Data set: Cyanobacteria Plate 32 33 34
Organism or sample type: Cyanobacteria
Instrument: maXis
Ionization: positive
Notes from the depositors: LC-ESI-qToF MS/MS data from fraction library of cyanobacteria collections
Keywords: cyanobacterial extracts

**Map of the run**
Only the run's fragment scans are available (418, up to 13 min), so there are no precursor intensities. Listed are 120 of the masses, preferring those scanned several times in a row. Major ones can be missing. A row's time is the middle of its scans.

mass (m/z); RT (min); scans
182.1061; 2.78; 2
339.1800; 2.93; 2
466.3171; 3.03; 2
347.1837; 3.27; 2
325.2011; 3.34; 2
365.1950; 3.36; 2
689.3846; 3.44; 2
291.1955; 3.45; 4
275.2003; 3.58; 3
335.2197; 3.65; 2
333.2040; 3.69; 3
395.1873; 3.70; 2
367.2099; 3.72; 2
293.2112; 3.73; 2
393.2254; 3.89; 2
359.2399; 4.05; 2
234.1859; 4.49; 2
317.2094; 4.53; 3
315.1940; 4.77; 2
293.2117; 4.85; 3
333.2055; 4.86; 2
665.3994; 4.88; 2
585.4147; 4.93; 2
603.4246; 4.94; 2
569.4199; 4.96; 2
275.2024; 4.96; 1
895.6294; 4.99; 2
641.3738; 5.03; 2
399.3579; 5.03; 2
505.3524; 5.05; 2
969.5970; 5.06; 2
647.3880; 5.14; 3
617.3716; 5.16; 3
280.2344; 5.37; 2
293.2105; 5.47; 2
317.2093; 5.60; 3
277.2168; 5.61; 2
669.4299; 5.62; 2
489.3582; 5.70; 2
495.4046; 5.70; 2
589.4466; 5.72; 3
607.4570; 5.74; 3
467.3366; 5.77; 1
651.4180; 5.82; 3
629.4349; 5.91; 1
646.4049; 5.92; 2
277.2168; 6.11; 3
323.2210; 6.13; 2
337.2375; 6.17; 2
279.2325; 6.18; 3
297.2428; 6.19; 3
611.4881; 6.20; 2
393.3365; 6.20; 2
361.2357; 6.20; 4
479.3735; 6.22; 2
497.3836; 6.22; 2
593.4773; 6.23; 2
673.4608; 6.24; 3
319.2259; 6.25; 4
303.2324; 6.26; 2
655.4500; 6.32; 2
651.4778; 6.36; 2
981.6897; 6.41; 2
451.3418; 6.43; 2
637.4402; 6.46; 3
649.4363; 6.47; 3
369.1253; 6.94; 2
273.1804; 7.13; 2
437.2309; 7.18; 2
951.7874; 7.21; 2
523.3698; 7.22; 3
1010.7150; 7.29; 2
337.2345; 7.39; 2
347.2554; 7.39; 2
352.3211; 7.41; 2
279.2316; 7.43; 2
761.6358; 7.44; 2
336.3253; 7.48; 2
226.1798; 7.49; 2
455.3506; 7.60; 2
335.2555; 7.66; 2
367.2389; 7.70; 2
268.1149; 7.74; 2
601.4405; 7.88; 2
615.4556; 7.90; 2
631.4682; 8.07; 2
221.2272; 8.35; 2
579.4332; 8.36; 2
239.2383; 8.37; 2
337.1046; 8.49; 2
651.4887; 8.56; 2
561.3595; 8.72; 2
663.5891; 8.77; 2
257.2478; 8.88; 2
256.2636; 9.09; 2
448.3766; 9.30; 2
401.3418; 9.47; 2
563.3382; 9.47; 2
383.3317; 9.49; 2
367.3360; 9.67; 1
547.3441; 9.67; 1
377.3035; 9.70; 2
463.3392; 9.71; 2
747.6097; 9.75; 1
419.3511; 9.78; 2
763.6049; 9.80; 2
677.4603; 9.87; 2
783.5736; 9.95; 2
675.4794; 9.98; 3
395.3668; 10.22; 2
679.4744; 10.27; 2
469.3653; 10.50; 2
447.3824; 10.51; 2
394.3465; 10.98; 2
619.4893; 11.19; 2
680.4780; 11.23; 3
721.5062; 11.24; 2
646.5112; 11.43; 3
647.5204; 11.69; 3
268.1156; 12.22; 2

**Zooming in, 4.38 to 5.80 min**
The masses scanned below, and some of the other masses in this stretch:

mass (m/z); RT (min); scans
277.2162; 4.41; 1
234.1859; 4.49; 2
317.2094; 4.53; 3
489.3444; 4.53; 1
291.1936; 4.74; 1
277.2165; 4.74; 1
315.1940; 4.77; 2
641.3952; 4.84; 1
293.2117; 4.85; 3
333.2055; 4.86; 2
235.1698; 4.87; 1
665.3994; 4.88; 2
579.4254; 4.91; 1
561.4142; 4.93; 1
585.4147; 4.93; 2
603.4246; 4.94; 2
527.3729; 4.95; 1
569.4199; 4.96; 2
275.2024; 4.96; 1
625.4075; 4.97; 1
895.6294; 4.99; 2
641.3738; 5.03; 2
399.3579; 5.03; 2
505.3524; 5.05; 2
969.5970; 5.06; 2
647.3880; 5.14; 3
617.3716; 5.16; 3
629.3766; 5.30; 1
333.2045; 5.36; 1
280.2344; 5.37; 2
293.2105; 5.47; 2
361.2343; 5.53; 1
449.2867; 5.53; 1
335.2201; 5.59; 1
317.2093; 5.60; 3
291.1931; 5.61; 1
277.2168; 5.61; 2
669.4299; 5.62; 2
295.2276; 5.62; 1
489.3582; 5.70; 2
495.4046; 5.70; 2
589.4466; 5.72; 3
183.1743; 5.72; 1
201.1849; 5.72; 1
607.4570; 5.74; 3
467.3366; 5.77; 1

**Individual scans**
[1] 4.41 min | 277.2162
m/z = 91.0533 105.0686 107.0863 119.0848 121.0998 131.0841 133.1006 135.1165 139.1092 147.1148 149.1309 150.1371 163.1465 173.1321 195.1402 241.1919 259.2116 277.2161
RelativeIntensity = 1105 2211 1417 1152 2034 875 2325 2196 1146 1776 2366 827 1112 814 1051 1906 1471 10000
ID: Ion formula C18H29O2+; adduct and structure open. This scan alone may not settle the call.

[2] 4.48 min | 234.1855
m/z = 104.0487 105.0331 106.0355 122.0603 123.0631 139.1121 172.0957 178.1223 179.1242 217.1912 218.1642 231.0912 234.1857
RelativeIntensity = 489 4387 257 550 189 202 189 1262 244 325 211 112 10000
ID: [M+H]+ of C15H23NO; best candidate, uncertain: N,N-dibutylbenzamide, CCCCN(CCCC)C(=O)c1ccccc1. Class: Benzene and substituted derivatives.
Candidates for C15H23NO [M+H]+, with the chance of each:
  50% N,N-dibutylbenzamide, CCCCN(CCCC)C(=O)c1ccccc1
  50% other
Peak formulas, by exact mass:
  234.1857: precursor
  178.1223: C11H16NO+ (loss of C4H8)
  139.1121: C9H15O+ (loss of C6H9N)
  122.0603: C7H8NO+ (loss of C8H16)
  105.0331: C7H5O+ (loss of C8H19N)
  104.0487: C7H6N+ (loss of C8H18O)

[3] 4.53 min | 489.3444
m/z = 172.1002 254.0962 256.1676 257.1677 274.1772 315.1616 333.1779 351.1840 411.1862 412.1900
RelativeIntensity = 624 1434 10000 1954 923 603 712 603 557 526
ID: Appears at about the same time as scan 2, and the two masses fit one molecule, C15H23NO, as [M+H]+ there and [2M+Na]+ here. So this ion is probably C30H46N2NaO2+.
Peak formulas, by exact mass:
  274.1772: C15H25NNaO2+
  256.1676: C15H23NNaO+

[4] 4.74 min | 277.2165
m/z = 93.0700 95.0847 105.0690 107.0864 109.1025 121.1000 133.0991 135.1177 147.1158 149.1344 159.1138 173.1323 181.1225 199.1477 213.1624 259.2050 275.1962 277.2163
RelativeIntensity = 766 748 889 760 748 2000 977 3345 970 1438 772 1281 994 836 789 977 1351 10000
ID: Ion formula C18H29O2+; adduct and structure open.
Peak formulas, by exact mass:
  277.2163: precursor
  259.2050: C18H27O+ (loss of H2O)
  213.1624: C16H21+
  199.1477: C15H19+
  181.1225: C11H17O2+ (loss of C7H12)
  173.1323: C13H17+ (loss of C5H12O2)
  147.1158: C11H15+ (loss of C7H14O2)
  135.1177: C10H15+ (loss of C8H14O2)
  121.1000: C9H13+ (loss of C9H16O2)
  107.0864: C8H11+ (loss of C10H18O2)
  105.0690: C8H9+ (loss of C10H20O2)
  95.0847: C7H11+ (loss of C11H18O2)
  93.0700: C7H9+ (loss of C11H20O2)

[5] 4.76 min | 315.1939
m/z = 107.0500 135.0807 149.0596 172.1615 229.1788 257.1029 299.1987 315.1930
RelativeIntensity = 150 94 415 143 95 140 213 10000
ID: Ion formula C18H28NaO3+; adduct and structure open. This ion alone may not settle the call.
Peak formulas, by exact mass:
  315.1930: precursor
  229.1788: C13H25O3+ (loss of C5H3Na)
  149.0596: C9H9O2+ (loss of C9H19NaO)
  135.0807: C9H11O+ (loss of C9H17NaO2)
  107.0500: C7H7O+

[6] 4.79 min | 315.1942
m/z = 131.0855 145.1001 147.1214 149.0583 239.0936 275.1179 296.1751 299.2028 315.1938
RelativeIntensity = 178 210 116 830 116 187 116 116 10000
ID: Ion formula C18H28NaO3+; adduct and structure open. This ion alone may not settle the call.
Peak formulas, by exact mass:
  315.1938: precursor
  149.0583: C7H10NaO2+ (loss of C11H18O)
  145.1001: C11H13+ (loss of C7H15NaO3)
  131.0855: C10H11+ (loss of C8H17NaO3)

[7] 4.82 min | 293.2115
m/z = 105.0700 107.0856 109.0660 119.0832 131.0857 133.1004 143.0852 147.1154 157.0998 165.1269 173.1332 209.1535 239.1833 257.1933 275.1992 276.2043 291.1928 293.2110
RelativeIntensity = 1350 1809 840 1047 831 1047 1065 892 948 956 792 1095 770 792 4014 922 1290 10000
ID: Ion formula C18H29O3+; adduct and structure open.
Candidates for C18H28O3 [M+H]+, with the chance of each:
  10% FA 18:4+1O, CCC=CCC1C(=O)C=CC1CCCCCCCC(=O)O
  90% other
Peak formulas, by exact mass:
  293.2110: precursor
  275.1992: C18H27O2+ (loss of H2O)
  209.1535: C13H21O2+ (loss of C5H8O)
  173.1332: C13H17+ (loss of C5H12O3)
  165.1269: C11H17O+ (loss of C7H12O2)
  143.0852: C11H11+
  133.1004: C10H13+ (loss of C8H16O3)
  131.0857: C10H11+ (loss of C8H18O3)
  107.0856: C8H11+ (loss of C10H18O3)
  105.0700: C8H9+ (loss of C10H20O3)

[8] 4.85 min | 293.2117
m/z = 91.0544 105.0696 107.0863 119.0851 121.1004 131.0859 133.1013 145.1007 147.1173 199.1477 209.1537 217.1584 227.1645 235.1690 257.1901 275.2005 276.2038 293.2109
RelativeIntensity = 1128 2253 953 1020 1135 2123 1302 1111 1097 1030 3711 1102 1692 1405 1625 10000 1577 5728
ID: Ion formula C18H29O3+; adduct and structure open.
Peak formulas, by exact mass:
  293.2109: precursor
  275.2005: C18H27O2+ (loss of H2O)
  257.1901: C18H25O+ (loss of 2 H2O)
  235.1690: C15H23O2+ (loss of C3H6O)
  227.1645: C13H23O3+ (loss of C5H6)
  217.1584: C15H21O+ (loss of C3H8O2)
  209.1537: C13H21O2+ (loss of C5H8O)
  199.1477: C15H19+
  147.1173: C11H15+ (loss of C7H14O3)
  145.1007: C11H13+ (loss of C7H16O3)
  133.1013: C10H13+ (loss of C8H16O3)
  131.0859: C10H11+ (loss of C8H18O3)
  121.1004: C9H13+ (loss of C9H16O3)
  119.0851: C9H11+ (loss of C9H18O3)
  107.0863: C8H11+ (loss of C10H18O3)
  105.0696: C8H9+ (loss of C10H20O3)
  91.0544: C7H7+

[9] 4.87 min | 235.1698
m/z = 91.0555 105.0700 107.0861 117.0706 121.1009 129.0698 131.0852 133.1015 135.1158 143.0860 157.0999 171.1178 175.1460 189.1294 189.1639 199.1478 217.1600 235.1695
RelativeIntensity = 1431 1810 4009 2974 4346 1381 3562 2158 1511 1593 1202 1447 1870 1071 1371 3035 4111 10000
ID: Ion formula C15H23O2+; adduct and structure open.
Candidates for C15H22O2 [M+H]+, with the chance of each:
  33% 9-phenyl nonanoic acid, O=C(O)CCCCCCCCc1ccccc1
  67% other
Peak formulas, by exact mass:
  235.1695: precursor
  217.1600: C15H21O+ (loss of H2O)
  199.1478: C15H19+ (loss of 2 H2O)
  189.1639: C14H21+ (loss of CH2O2)
  171.1178: C13H15+
  135.1158: C10H15+ (loss of C5H8O2)
  133.1015: C10H13+ (loss of C5H10O2)
  131.0852: C10H11+ (loss of C5H12O2)
  129.0698: C10H9+
  121.1009: C9H13+ (loss of C6H10O2)
  117.0706: C9H9+ (loss of C6H14O2)
  107.0861: C8H11+ (loss of C7H12O2)
  105.0700: C8H9+ (loss of C7H14O2)

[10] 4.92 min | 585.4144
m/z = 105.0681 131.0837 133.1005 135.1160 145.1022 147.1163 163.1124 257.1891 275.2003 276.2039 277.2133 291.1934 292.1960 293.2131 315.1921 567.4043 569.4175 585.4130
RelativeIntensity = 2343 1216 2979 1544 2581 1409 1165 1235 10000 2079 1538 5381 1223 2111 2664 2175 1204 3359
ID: Ion formula C36H57O6+; adduct and structure open.
Peak formulas, by exact mass:
  585.4130: precursor
  567.4043: C36H55O5+ (loss of H2O)
  291.1934: C18H27O3+
  275.2003: C18H27O2+
  257.1891: C18H25O+
  163.1124: C11H15O+
  147.1163: C11H15+
  135.1160: C10H15+
  133.1005: C10H13+

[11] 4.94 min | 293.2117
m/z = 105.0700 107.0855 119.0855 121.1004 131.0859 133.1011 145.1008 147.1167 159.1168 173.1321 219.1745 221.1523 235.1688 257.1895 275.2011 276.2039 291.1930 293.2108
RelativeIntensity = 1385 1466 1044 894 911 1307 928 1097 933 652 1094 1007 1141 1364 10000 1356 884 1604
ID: Ion formula C18H29O3+; adduct and structure open.
Peak formulas, by exact mass:
  293.2108: precursor
  275.2011: C18H27O2+ (loss of H2O)
  257.1895: C18H25O+ (loss of 2 H2O)
  235.1688: C15H23O2+ (loss of C3H6O)
  221.1523: C14H21O2+ (loss of C4H8O)
  219.1745: C15H23O+ (loss of C3H6O2)
  173.1321: C13H17+ (loss of C5H12O3)
  159.1168: C12H15+ (loss of C6H14O3)
  147.1167: C11H15+ (loss of C7H14O3)
  145.1008: C11H13+ (loss of C7H16O3)
  133.1011: C10H13+ (loss of C8H16O3)
  131.0859: C10H11+ (loss of C8H18O3)
  121.1004: C9H13+ (loss of C9H16O3)
  119.0855: C9H11+ (loss of C9H18O3)
  107.0855: C8H11+ (loss of C10H18O3)
  105.0700: C8H9+ (loss of C10H20O3)

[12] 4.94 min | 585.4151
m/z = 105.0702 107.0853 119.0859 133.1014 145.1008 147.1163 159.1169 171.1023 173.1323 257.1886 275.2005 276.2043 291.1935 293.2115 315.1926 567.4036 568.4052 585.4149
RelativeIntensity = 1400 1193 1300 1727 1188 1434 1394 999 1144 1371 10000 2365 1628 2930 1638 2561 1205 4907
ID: Ion formula C36H57O6+; adduct and structure open.
Peak formulas, by exact mass:
  585.4149: precursor
  567.4036: C36H55O5+ (loss of H2O)
  293.2115: C18H29O3+
  291.1935: C18H27O3+
  275.2005: C18H27O2+
  257.1886: C18H25O+
  173.1323: C13H17+
  171.1023: C9H15O3+
  159.1169: C12H15+
  147.1163: C11H15+
  145.1008: C11H13+
  133.1014: C10H13+
  119.0859: C9H11+
  107.0853: C8H11+
  105.0702: C8H9+

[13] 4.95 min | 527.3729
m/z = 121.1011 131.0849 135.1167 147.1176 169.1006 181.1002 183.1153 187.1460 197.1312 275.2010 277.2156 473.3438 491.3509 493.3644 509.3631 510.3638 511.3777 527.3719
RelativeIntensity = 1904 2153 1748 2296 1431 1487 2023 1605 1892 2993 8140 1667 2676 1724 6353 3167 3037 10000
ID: Ion formula C33H51O5+; adduct and structure open.
Peak formulas, by exact mass:
  527.3719: precursor
  509.3631: C33H49O4+ (loss of H2O)
  491.3509: C33H47O3+ (loss of 2 H2O)
  473.3438: C33H45O2+ (loss of 3 H2O)
  277.2156: C18H29O2+
  275.2010: C18H27O2+
  197.1312: C15H17+
  181.1002: C14H13+
  169.1006: C13H13+
  147.1176: C11H15+
  135.1167: C10H15+
  131.0849: C10H11+
  121.1011: C9H13+

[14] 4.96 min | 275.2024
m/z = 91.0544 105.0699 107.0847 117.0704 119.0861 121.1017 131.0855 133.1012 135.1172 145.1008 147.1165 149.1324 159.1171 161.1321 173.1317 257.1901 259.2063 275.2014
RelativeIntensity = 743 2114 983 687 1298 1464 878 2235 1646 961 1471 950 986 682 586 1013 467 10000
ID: Ion formula C18H27O2+; adduct and structure open.
Peak formulas, by exact mass:
  275.2014: precursor
  257.1901: C18H25O+ (loss of H2O)
  173.1317: C13H17+ (loss of C5H10O2)
  161.1321: C12H17+ (loss of C6H10O2)
  159.1171: C12H15+ (loss of C6H12O2)
  149.1324: C11H17+ (loss of C7H10O2)
  147.1165: C11H15+ (loss of C7H12O2)
  145.1008: C11H13+ (loss of C7H14O2)
  135.1172: C10H15+ (loss of C8H12O2)
  133.1012: C10H13+ (loss of C8H14O2)
  131.0855: C10H11+ (loss of C8H16O2)
  121.1017: C9H13+ (loss of C9H14O2)
  119.0861: C9H11+ (loss of C9H16O2)
  117.0704: C9H9+ (loss of C9H18O2)
  107.0847: C8H11+ (loss of C10H16O2)
  105.0699: C8H9+ (loss of C10H18O2)
  91.0544: C7H7+ (loss of C11H20O2)

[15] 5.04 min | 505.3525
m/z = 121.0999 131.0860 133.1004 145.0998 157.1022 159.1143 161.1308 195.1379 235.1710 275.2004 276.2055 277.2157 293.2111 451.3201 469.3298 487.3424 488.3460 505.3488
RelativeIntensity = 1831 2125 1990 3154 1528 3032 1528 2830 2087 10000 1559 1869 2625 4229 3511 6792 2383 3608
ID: Ion formula C30H49O6+; adduct and structure open.
Peak formulas, by exact mass:
  505.3488: precursor
  487.3424: C30H47O5+ (loss of H2O)
  469.3298: C30H45O4+ (loss of 2 H2O)
  451.3201: C30H43O3+ (loss of 3 H2O)
  293.2111: C18H29O3+
  277.2157: C18H29O2+
  275.2004: C18H27O2+
  195.1379: C12H19O2+
  133.1004: C10H13+
  131.0860: C10H11+

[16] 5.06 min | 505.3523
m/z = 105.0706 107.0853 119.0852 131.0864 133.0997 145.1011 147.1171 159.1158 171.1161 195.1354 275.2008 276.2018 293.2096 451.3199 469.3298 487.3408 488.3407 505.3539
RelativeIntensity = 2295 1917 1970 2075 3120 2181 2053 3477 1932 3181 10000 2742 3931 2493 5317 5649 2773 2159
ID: Ion formula C30H49O6+; adduct and structure open.
Peak formulas, by exact mass:
  505.3539: precursor
  487.3408: C30H47O5+ (loss of H2O)
  469.3298: C30H45O4+ (loss of 2 H2O)
  451.3199: C30H43O3+ (loss of 3 H2O)
  293.2096: C18H29O3+
  275.2008: C18H27O2+
  171.1161: C13H15+
  159.1158: C12H15+
  147.1171: C11H15+
  145.1011: C11H13+
  131.0864: C10H11+
  119.0852: C9H11+
  107.0853: C8H11+
  105.0706: C8H9+

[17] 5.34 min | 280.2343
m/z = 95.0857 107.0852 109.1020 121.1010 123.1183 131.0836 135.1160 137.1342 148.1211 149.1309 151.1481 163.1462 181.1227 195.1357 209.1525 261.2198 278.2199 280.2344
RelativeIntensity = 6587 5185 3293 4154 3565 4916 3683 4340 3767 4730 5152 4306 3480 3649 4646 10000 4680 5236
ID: Unknown.

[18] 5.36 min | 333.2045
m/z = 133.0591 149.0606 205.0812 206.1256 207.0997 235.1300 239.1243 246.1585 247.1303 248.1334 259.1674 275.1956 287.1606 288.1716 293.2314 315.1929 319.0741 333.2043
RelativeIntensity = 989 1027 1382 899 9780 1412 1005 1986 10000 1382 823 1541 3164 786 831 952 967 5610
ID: Best ion formula, uncertain: C20H29O4+. The call may need more than this one scan. Much of the strong signal is not assigned to this ion.

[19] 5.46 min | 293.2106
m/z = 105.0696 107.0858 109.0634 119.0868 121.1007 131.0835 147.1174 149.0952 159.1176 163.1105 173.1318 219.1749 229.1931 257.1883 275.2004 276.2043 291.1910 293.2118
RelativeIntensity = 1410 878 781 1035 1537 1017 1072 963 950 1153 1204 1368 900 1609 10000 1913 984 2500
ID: Ion formula C18H29O3+; adduct and structure open.
Peak formulas, by exact mass:
  293.2118: precursor
  275.2004: C18H27O2+ (loss of H2O)
  257.1883: C18H25O+ (loss of 2 H2O)
  219.1749: C15H23O+ (loss of C3H6O2)
  173.1318: C13H17+ (loss of C5H12O3)
  159.1176: C12H15+ (loss of C6H14O3)
  149.0952: C10H13O+ (loss of C8H16O2)
  147.1174: C11H15+ (loss of C7H14O3)
  121.1007: C9H13+ (loss of C9H16O3)
  107.0858: C8H11+ (loss of C10H18O3)
  105.0696: C8H9+ (loss of C10H20O3)

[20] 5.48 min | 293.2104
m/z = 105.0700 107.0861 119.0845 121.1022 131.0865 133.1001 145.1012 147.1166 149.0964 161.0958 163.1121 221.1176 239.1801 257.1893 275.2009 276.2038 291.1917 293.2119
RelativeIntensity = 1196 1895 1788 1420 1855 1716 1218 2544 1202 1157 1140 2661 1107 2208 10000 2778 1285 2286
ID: Ion formula C18H29O3+; adduct and structure open.
Peak formulas, by exact mass:
  293.2119: precursor
  275.2009: C18H27O2+ (loss of H2O)
  257.1893: C18H25O+ (loss of 2 H2O)
  239.1801: C18H23+ (loss of 3 H2O)
  221.1176: C13H17O3+ (loss of C5H12)
  163.1121: C11H15O+ (loss of C7H14O2)
  161.0958: C11H13O+ (loss of C7H16O2)
  149.0964: C10H13O+ (loss of C8H16O2)
  147.1166: C11H15+ (loss of C7H14O3)
  145.1012: C11H13+ (loss of C7H16O3)
  133.1001: C10H13+ (loss of C8H16O3)
  131.0865: C10H11+ (loss of C8H18O3)
  121.1022: C9H13+ (loss of C9H16O3)
  119.0845: C9H11+ (loss of C9H18O3)
  107.0861: C8H11+ (loss of C10H18O3)
  105.0700: C8H9+ (loss of C10H20O3)

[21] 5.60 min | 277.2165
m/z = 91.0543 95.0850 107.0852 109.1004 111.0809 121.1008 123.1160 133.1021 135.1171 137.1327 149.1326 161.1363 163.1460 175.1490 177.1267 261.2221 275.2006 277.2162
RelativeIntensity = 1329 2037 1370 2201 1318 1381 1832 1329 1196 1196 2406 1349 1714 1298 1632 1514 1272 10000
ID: Ion formula C18H29O2+; adduct and structure open.
Peak formulas, by exact mass:
  277.2162: precursor
  177.1267: C12H17O+ (loss of C6H12O)
  175.1490: C13H19+ (loss of C5H10O2)
  149.1326: C11H17+ (loss of C7H12O2)
  137.1327: C10H17+ (loss of C8H12O2)
  135.1171: C10H15+ (loss of C8H14O2)
  133.1021: C10H13+ (loss of C8H16O2)
  123.1160: C9H15+ (loss of C9H14O2)
  121.1008: C9H13+ (loss of C9H16O2)
  111.0809: C7H11O+ (loss of C11H18O)
  109.1004: C8H13+ (loss of C10H16O2)
  107.0852: C8H11+ (loss of C10H18O2)
  95.0850: C7H11+ (loss of C11H18O2)
  91.0543: C7H7+ (loss of C11H22O2)

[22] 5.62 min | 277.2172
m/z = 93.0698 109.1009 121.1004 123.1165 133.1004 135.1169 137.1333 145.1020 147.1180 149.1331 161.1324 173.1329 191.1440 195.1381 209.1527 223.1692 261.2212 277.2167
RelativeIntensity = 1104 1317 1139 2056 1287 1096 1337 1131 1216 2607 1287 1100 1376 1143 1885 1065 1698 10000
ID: Ion formula C18H29O2+; adduct and structure open.
Peak formulas, by exact mass:
  277.2167: precursor
  223.1692: C14H23O2+ (loss of C4H6)
  209.1527: C13H21O2+ (loss of C5H8)
  195.1381: C12H19O2+ (loss of C6H10)
  191.1440: C13H19O+ (loss of C5H10O)
  173.1329: C13H17+ (loss of C5H12O2)
  161.1324: C12H17+ (loss of C6H12O2)
  149.1331: C11H17+ (loss of C7H12O2)
  145.1020: C11H13+ (loss of C7H16O2)
  137.1333: C10H17+ (loss of C8H12O2)
  135.1169: C10H15+ (loss of C8H14O2)
  133.1004: C10H13+ (loss of C8H16O2)
  123.1165: C9H15+ (loss of C9H14O2)
  121.1004: C9H13+ (loss of C9H16O2)
  109.1009: C8H13+ (loss of C10H16O2)
  93.0698: C7H9+ (loss of C11H20O2)

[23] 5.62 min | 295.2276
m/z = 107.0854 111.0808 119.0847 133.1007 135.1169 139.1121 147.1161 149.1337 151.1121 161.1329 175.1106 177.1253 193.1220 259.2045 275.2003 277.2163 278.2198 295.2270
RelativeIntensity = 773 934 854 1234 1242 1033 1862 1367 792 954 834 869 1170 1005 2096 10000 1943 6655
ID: Ion formula C18H31O3+; adduct and structure open.
Peak formulas, by exact mass:
  295.2270: precursor
  277.2163: C18H29O2+ (loss of H2O)
  259.2045: C18H27O+ (loss of 2 H2O)
  193.1220: C12H17O2+ (loss of C6H14O)
  161.1329: C12H17+ (loss of C6H14O3)
  151.1121: C10H15O+ (loss of C8H16O2)
  147.1161: C11H15+ (loss of C7H16O3)
  139.1121: C9H15O+ (loss of C9H16O2)
  135.1169: C10H15+ (loss of C8H16O3)
  133.1007: C10H13+ (loss of C8H18O3)
  119.0847: C9H11+ (loss of C9H20O3)
  111.0808: C7H11O+ (loss of C11H20O2)
  107.0854: C8H11+ (loss of C10H20O3)

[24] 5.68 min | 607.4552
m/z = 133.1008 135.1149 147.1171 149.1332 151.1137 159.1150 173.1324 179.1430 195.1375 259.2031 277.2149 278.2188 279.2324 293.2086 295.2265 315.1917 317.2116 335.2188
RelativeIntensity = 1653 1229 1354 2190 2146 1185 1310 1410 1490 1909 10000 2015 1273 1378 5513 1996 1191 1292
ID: Ranked ion formulas (unconfirmed): C34H64NaO7+ 0.15. By mass alone: 173.1324 C13H17+, 149.1332 C11H17+, 147.1171 C11H15+, 133.1008 C10H13+.

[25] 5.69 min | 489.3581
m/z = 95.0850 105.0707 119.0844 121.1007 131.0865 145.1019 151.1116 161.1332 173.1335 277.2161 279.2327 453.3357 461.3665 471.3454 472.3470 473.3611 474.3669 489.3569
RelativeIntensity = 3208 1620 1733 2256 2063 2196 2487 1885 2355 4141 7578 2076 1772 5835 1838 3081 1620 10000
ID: Ion formula C30H49O5+; adduct and structure open.
Peak formulas, by exact mass:
  489.3569: precursor
  471.3454: C30H47O4+ (loss of H2O)
  453.3357: C30H45O3+ (loss of 2 H2O)
  279.2327: C18H31O2+
  277.2161: C18H29O2+
  173.1335: C13H17+
  161.1332: C12H17+
  151.1116: C10H15O+
  145.1019: C11H13+
  131.0865: C10H11+
  121.1007: C9H13+
  119.0844: C9H11+
  105.0707: C8H9+
  95.0850: C7H11+

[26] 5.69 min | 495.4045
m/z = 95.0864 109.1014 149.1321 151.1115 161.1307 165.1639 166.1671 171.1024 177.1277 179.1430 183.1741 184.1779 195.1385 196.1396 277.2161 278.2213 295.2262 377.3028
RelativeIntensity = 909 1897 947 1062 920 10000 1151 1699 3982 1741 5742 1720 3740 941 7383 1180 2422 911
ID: Ranked ion formulas (unconfirmed): C30H55O5+ 0.76. The first would be C30H54O5 as [M+H]+. If C30H55O5+: fragments: 377.3028 C24H41O3+, 295.2262 C18H31O3+, 277.2161 C18H29O2+, 195.1385 C12H19O2+, 183.1741 C12H23O+, 179.1430 C12H19O+, 177.1277 C12H17O+, 171.1024 C9H15O3+, 165.1639 C12H21+, 151.1115 C10H15O+, 149.1321 C11H17+, 109.1014 C8H13+, 95.0864 C7H11+.

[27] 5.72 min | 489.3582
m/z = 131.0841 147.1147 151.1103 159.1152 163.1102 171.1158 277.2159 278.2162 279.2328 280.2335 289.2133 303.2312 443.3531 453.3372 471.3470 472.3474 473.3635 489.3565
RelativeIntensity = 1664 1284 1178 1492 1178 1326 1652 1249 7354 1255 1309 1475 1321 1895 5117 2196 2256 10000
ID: Ion formula C30H49O5+; adduct and structure open.
Peak formulas, by exact mass:
  489.3565: precursor
  471.3470: C30H47O4+ (loss of H2O)
  453.3372: C30H45O3+ (loss of 2 H2O)
  443.3531: C29H47O3+ (loss of CH2O2)
  303.2312: C20H31O2+ (loss of C10H18O3)
  279.2328: C18H31O2+
  277.2159: C18H29O2+
  171.1158: C13H15+

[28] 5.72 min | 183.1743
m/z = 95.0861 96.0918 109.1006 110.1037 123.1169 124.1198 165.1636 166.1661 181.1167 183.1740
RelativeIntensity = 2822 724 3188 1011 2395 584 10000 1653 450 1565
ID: Ion formula C12H23O+; adduct and structure open.
Peak formulas, by exact mass:
  183.1740: precursor
  165.1636: C12H21+ (loss of H2O)
  123.1169: C9H15+ (loss of C3H8O)
  109.1006: C8H13+ (loss of C4H10O)
  95.0861: C7H11+ (loss of C5H12O)

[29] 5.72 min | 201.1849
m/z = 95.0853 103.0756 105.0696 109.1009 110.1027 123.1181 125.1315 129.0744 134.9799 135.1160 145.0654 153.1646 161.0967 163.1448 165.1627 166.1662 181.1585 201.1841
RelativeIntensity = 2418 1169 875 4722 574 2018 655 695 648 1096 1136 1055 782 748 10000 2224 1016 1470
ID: Ion formula C12H25O2+; adduct and structure open.
Peak formulas, by exact mass:
  201.1841: precursor
  165.1627: C12H21+ (loss of 2 H2O)
  153.1646: C11H21+ (loss of CH4O2)
  135.1160: C10H15+
  125.1315: C9H17+ (loss of C3H8O2)
  109.1009: C8H13+
  103.0756: C5H11O2+ (loss of C7H14)
  95.0853: C7H11+

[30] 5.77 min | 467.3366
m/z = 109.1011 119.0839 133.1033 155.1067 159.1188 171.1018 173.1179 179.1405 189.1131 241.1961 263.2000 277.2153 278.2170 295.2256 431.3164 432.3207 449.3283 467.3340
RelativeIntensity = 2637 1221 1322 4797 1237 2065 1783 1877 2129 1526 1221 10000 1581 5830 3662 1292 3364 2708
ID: Best ion formula, uncertain: C27H47O6+.
Peak formulas, by exact mass:
  467.3340: precursor
  449.3283: C27H45O5+ (loss of H2O)
  431.3164: C27H43O4+ (loss of 2 H2O)
  295.2256: C18H31O3+ (loss of C9H16O3)
  277.2153: C18H29O2+ (loss of C9H18O4)
  263.2000: C17H27O2+
  241.1961: C18H25+
  189.1131: C9H17O4+
  173.1179: C9H17O3+
  171.1018: C9H15O3+
  155.1067: C9H15O2+
  109.1011: C8H13+

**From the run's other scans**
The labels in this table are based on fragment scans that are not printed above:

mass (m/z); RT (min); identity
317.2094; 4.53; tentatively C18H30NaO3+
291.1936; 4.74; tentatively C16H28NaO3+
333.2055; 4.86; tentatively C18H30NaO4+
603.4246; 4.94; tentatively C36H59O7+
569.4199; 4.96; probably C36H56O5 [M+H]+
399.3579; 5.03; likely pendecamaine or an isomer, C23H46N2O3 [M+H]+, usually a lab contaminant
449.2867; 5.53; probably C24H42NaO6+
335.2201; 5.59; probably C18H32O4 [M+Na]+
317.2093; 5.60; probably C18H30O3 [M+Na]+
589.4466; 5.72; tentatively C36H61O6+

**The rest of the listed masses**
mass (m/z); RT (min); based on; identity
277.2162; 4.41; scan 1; probably C18H29O2+
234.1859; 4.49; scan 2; tentatively N,N-dibutylbenzamide, C15H23NO [M+H]+, usually a lab contaminant
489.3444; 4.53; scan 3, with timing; probably [2M+Na]+ of the molecule that gives 234.1859 (tentatively N,N-dibutylbenzamide), usually a lab contaminant
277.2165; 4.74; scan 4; C18H29O2+
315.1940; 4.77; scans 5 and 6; probably C18H28NaO3+
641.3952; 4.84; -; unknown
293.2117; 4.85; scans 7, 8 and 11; C18H29O3+
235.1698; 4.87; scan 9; C15H23O2+
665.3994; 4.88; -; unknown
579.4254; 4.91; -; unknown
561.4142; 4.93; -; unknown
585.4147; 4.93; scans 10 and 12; C36H57O6+
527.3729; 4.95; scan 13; C33H51O5+
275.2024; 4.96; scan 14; C18H27O2+
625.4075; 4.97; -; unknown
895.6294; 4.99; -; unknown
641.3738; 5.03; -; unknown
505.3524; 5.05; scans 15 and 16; C30H49O6+
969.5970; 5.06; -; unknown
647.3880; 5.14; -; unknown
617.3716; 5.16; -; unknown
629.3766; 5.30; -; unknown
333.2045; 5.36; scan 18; tentatively C20H29O4+ (the spectrum may be mixed)
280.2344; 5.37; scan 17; unknown
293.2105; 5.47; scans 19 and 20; C18H29O3+
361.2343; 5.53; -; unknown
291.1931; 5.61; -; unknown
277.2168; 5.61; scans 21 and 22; C18H29O2+
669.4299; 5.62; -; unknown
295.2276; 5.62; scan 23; C18H31O3+
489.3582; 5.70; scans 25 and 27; C30H49O5+
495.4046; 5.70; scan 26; unknown
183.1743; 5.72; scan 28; C12H23O+
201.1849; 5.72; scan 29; C12H25O2+
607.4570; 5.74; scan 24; unknown
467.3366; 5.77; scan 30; tentatively C27H47O6+

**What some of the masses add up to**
- At 4.49 min, 2 masses probably come from one molecule, tentatively N,N-dibutylbenzamide (C15H23NO), usually a lab contaminant: 234.1859 [M+H]+ and 489.3444 [2M+Na]+.